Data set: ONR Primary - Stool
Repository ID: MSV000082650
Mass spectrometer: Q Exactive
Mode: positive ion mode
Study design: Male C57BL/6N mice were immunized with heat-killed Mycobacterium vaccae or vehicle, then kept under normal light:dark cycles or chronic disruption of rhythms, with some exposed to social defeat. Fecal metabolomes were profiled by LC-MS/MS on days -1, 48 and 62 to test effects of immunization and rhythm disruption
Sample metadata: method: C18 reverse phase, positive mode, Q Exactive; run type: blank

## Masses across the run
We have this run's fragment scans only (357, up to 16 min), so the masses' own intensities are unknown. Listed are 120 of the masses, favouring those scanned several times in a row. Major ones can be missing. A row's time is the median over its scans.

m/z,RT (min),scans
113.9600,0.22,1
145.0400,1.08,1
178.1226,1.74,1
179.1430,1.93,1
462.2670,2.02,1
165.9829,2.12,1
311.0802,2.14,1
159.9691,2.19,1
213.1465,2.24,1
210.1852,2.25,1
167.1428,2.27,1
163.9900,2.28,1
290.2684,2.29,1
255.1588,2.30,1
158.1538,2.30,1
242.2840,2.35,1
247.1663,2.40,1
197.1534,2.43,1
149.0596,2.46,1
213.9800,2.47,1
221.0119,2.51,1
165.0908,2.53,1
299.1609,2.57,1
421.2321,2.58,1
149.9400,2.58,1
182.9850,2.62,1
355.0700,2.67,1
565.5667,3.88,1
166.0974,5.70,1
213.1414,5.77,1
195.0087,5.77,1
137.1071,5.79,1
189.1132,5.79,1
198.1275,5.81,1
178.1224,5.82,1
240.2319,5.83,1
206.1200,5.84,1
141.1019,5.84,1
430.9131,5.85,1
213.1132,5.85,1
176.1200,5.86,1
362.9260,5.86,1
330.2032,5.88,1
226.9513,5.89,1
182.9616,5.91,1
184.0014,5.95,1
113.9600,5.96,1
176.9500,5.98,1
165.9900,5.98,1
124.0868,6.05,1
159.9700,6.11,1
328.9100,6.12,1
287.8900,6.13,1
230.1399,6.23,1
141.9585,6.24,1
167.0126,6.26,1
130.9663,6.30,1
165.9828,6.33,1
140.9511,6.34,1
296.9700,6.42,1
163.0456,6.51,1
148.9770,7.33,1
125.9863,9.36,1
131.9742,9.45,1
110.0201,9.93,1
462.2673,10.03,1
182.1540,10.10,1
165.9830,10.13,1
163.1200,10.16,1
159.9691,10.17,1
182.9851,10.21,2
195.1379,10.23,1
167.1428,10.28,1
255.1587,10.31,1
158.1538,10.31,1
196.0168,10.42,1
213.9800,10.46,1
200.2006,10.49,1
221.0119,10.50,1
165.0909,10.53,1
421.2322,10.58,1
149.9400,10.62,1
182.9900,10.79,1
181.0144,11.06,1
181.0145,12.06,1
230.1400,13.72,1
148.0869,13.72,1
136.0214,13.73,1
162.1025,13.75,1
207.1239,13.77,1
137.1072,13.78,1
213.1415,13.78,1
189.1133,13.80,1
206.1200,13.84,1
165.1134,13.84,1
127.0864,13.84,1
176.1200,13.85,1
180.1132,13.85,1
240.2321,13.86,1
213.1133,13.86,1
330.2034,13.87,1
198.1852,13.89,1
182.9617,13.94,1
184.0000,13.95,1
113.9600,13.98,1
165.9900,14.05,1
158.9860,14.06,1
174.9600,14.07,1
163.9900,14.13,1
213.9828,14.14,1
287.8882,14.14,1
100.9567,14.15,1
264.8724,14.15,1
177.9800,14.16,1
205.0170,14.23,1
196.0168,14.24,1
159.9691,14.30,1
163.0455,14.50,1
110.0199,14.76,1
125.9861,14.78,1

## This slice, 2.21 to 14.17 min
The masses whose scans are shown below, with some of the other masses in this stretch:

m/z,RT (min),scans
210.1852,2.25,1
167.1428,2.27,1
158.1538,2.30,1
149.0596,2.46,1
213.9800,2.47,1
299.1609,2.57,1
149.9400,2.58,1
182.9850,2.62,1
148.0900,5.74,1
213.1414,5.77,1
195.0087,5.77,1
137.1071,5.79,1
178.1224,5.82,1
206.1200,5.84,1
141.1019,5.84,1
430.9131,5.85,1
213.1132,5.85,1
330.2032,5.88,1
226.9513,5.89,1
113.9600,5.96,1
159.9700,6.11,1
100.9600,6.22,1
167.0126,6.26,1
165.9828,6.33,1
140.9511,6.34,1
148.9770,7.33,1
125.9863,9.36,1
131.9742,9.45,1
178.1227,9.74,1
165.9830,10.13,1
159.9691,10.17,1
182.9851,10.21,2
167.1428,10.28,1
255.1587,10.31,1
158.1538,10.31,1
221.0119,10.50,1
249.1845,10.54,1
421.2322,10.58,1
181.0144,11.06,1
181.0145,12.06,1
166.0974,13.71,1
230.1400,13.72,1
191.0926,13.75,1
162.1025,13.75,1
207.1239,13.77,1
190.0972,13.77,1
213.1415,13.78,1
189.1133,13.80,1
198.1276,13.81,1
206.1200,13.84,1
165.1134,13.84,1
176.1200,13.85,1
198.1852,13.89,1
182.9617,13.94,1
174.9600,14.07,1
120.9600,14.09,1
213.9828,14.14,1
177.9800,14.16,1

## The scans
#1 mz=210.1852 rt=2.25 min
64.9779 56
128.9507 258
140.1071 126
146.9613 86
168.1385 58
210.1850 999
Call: Tentative composition C13H24NO+.

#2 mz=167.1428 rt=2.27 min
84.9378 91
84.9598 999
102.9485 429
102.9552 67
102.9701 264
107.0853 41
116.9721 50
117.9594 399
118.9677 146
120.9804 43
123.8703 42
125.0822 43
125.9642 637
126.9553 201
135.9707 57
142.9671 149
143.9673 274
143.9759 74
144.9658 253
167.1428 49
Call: Likely inorganic or metal-containing ion.

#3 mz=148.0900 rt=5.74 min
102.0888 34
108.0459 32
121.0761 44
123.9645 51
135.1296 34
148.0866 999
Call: Likely inorganic or metal-containing ion. A better scan would help confirm this.

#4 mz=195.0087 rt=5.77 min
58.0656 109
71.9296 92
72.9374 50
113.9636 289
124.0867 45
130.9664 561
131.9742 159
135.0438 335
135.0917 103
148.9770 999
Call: Likely inorganic or metal-containing ion.

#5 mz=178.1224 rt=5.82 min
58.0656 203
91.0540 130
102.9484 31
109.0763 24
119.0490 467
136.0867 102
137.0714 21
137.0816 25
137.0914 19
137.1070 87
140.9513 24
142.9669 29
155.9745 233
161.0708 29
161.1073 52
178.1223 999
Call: Likely formula C11H16NO ([M]+, ion C11H16NO+).
Peak formulas, by exact mass: 58.0656 C3H8N+ | 91.0540 C7H7+ loss of C4H9NO | 119.0490 C8H7O+ loss of C3H9N | 178.1223 C11H16NO+ precursor
Structure candidates for C11H16NO [M]+, most likely first: trimethyl(phenacyl)azanium, C[N+](C)(C)CC(=O)c1ccccc1: 15% | (2-formylphenyl)methyl-trimethylazanium, C[N+](C)(C)Cc1ccccc1C=O: 13% | (4-formylphenyl)methyl-trimethylazanium, C[N+](C)(C)Cc1ccc(C=O)cc1: 4% | something else: 68%

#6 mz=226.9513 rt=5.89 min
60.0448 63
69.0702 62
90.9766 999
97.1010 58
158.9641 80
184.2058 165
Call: Likely salt cluster ion.

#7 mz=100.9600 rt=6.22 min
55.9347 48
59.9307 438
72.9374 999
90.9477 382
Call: Likely inorganic or metal-containing ion.

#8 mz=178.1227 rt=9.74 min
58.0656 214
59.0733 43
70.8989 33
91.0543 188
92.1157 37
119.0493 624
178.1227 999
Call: The ion is C11H16NO+. Likely class: Benzene and substituted derivatives.
Peak formulas, by exact mass: 58.0656 C3H8N+ | 91.0543 C7H7+ loss of C4H9NO | 119.0493 C8H7O+ loss of C3H9N | 178.1227 C11H16NO+ precursor
Structure candidates for C11H16NO [M]+, most likely first: (3-formylphenyl)methyl-trimethylazanium, C[N+](C)(C)Cc1cccc(C=O)c1: 18% | (2-formylphenyl)methyl-trimethylazanium, C[N+](C)(C)Cc1ccccc1C=O: 18% | trimethyl(phenacyl)azanium, C[N+](C)(C)CC(=O)c1ccccc1: 16% | (4-formylphenyl)methyl-trimethylazanium, C[N+](C)(C)Cc1ccc(C=O)cc1: 4% | something else: 44%

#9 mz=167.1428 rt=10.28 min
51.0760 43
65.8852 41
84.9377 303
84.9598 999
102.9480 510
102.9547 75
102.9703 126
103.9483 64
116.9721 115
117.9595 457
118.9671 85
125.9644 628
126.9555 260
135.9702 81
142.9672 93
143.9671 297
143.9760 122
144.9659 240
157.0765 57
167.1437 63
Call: Likely inorganic or metal-containing ion.

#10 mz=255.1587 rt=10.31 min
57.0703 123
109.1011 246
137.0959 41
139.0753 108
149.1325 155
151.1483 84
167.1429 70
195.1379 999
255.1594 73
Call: Likely formula C14H22O4 ([M+H]+, ion C14H23O4+).
Peak formulas, by exact mass: 57.0703 C4H9+ | 109.1011 C8H13+ | 137.0959 C9H13O+ | 139.0753 C8H11O2+ | 149.1325 C11H17+ | 151.1483 C11H19+ | 167.1429 C11H19O+ loss of C3H4O3 | 195.1379 C12H19O2+ loss of C2H4O2 | 255.1594 C14H23O4+ precursor

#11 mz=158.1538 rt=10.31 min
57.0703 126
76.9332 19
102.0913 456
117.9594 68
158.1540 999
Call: Likely formula C9H19NO ([M+H]+, ion C9H20NO+).
Peak formulas, by exact mass: 57.0703 C4H9+ | 102.0913 C5H12NO+ loss of C4H8 | 158.1540 C9H20NO+ precursor

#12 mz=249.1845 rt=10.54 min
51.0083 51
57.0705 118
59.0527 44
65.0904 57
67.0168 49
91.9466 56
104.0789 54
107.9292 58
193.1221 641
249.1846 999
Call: [M+H]+ of C16H24O2; best candidate, uncertain: 3',5'-Bis(tert-butyl)-4'-hydroxyacetophenone, CC(=O)c1cc(C(C)(C)C)c(O)c(C(C)(C)C)c1.
Peak formulas, by exact mass: 57.0705 C4H9+ | 193.1221 C12H17O2+ loss of C4H8 | 249.1846 C16H25O2+ precursor
Structure candidates for C16H24O2 [M+H]+, most likely first: 3',5'-Bis(tert-butyl)-4'-hydroxyacetophenone, CC(=O)c1cc(C(C)(C)C)c(O)c(C(C)(C)C)c1: 57% | 4-tert-butyl-2,2,6,7-tetramethyl-3H-1-benzofuran-5-ol, Cc1c(C)c2c(c(C(C)(C)C)c1O)CC(C)(C)O2: 10% | something else: 33%

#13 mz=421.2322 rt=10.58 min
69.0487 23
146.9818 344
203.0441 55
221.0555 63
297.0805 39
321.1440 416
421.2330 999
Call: Likely formula C18H39O7P ([M+Na]+, ion C18H39NaO7P+). Likely class: Organic phosphoric acids and derivatives.
Peak formulas, by exact mass: 146.9818 C2H5NaO4P+ | 203.0441 C6H13NaO4P+ | 221.0555 C6H15NaO5P+ | 321.1440 C12H27NaO6P+ | 421.2330 C18H39NaO7P+ precursor
Structure candidates for C18H39O7P [M+Na]+, most likely first: Tri(butoxyethyl)phosphate, CCCCOCCOP(=O)(OCCOCCCC)OCCOCCCC: 10% | something else: 90%

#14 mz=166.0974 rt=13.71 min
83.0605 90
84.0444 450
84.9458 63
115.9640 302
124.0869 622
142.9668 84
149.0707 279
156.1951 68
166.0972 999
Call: The ion is C8H12N3O+.
Peak formulas, by exact mass: 83.0605 C4H7N2+ loss of C4H5NO | 84.0444 C4H6NO+ loss of C4H6N2 | 124.0869 C6H10N3+ loss of C2H2O | 149.0707 C8H9N2O+ loss of NH3 | 166.0972 C8H12N3O+ precursor

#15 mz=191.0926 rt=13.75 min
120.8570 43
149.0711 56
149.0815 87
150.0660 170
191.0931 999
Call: The ion is C9H11N4O+.
Peak formulas, by exact mass: 149.0711 C8H9N2O+ loss of CH2N2 | 149.0815 C7H9N4+ loss of C2H2O | 150.0660 C7H8N3O+ loss of C2H3N | 191.0931 C9H11N4O+ precursor

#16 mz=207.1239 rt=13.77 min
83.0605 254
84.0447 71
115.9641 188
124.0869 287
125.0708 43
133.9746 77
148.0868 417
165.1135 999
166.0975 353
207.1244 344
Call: The ion is C10H15N4O+.
Peak formulas, by exact mass: 83.0605 C4H7N2+ | 84.0447 C4H6NO+ | 124.0869 C6H10N3+ loss of C4H5NO | 125.0708 C6H9N2O+ loss of C4H6N2 | 148.0868 C8H10N3+ loss of C2H5NO | 165.1135 C8H13N4+ loss of C2H2O | 166.0975 C8H12N3O+ loss of C2H3N | 207.1244 C10H15N4O+ precursor

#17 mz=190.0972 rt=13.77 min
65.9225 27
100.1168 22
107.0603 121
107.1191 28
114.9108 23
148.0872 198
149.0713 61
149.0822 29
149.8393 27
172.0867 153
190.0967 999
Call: The ion is C10H12N3O+.
Peak formulas, by exact mass: 107.0603 C6H7N2+ loss of C4H5NO | 148.0872 C8H10N3+ loss of C2H2O | 149.0713 C8H9N2O+ loss of C2H3N | 172.0867 C10H10N3+ loss of H2O | 190.0967 C10H12N3O+ precursor

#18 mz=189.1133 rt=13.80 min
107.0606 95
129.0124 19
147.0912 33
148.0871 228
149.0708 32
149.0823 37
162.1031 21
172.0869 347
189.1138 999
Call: The ion is C10H13N4+.
Peak formulas, by exact mass: 107.0606 C6H7N2+ loss of C4H6N2 | 147.0912 C9H11N2+ loss of CH2N2 | 148.0871 C8H10N3+ loss of C2H3N | 149.0823 C7H9N4+ loss of C3H4 | 162.1031 C9H12N3+ loss of HCN | 172.0869 C10H10N3+ loss of NH3 | 189.1138 C10H13N4+ precursor

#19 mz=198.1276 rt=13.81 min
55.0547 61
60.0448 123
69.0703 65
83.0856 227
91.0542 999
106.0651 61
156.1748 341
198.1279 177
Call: The ion is C14H16N+. Likely class: Benzene and substituted derivatives.
Peak formulas, by exact mass: 55.0547 C4H7+ | 69.0703 C5H9+ | 83.0856 C6H11+ | 91.0542 C7H7+ | 106.0651 C7H8N+ loss of C7H8 | 198.1279 C14H16N+ precursor

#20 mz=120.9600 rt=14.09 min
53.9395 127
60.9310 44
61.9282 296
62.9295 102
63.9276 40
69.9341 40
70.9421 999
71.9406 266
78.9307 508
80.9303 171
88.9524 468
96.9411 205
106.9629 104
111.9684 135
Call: Likely inorganic or metal-containing ion.

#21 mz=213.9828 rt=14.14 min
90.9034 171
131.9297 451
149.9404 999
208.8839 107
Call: Likely inorganic or metal-containing ion.

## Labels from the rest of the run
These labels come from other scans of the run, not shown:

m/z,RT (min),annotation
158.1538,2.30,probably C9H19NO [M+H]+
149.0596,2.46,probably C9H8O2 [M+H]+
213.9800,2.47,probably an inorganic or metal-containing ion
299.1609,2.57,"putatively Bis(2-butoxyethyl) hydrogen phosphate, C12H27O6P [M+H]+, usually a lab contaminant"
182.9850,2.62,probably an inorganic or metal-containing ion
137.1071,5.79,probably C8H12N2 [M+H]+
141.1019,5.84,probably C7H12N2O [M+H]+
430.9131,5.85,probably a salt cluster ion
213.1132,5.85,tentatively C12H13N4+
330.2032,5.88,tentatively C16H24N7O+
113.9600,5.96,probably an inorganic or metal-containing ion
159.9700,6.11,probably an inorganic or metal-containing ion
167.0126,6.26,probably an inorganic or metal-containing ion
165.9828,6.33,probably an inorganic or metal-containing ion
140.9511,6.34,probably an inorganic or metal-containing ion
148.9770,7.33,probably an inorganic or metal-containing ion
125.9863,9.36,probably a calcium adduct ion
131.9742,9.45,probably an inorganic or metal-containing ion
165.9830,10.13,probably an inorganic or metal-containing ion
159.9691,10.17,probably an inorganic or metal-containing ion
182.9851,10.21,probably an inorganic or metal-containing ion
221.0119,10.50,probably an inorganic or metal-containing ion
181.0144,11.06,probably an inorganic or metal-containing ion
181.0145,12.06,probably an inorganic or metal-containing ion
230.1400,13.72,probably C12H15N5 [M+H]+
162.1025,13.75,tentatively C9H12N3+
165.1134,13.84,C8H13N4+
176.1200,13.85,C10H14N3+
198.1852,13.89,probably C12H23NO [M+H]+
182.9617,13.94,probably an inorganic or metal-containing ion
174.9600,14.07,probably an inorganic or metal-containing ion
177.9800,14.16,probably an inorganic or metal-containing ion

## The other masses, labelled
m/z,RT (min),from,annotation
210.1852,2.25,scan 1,tentatively C13H24NO+
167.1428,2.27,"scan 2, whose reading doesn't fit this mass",not assigned
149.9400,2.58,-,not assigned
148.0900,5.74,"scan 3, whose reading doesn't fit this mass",not assigned
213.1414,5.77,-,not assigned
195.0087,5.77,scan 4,probably an inorganic or metal-containing ion
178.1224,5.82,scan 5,probably C11H16NO [M]+
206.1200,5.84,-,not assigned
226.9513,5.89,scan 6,probably a salt cluster ion
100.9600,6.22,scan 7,probably an inorganic or metal-containing ion
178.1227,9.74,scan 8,C11H16NO+
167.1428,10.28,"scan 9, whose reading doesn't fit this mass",not assigned
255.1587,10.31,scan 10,probably C14H22O4 [M+H]+
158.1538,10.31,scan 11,probably C9H19NO [M+H]+
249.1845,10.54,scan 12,"tentatively 3',5'-Bis(tert-butyl)-4'-hydroxyacetophenone, C16H24O2 [M+H]+, usually a lab contaminant"
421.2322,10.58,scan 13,probably C18H39O7P [M+Na]+
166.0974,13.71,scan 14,C8H12N3O+
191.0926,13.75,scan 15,C9H11N4O+
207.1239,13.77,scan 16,C10H15N4O+
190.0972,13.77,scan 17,C10H12N3O+
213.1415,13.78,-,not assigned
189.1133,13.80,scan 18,C10H13N4+
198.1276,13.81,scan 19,C14H16N+
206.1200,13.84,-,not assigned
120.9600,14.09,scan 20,probably an inorganic or metal-containing ion
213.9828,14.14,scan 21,probably an inorganic or metal-containing ion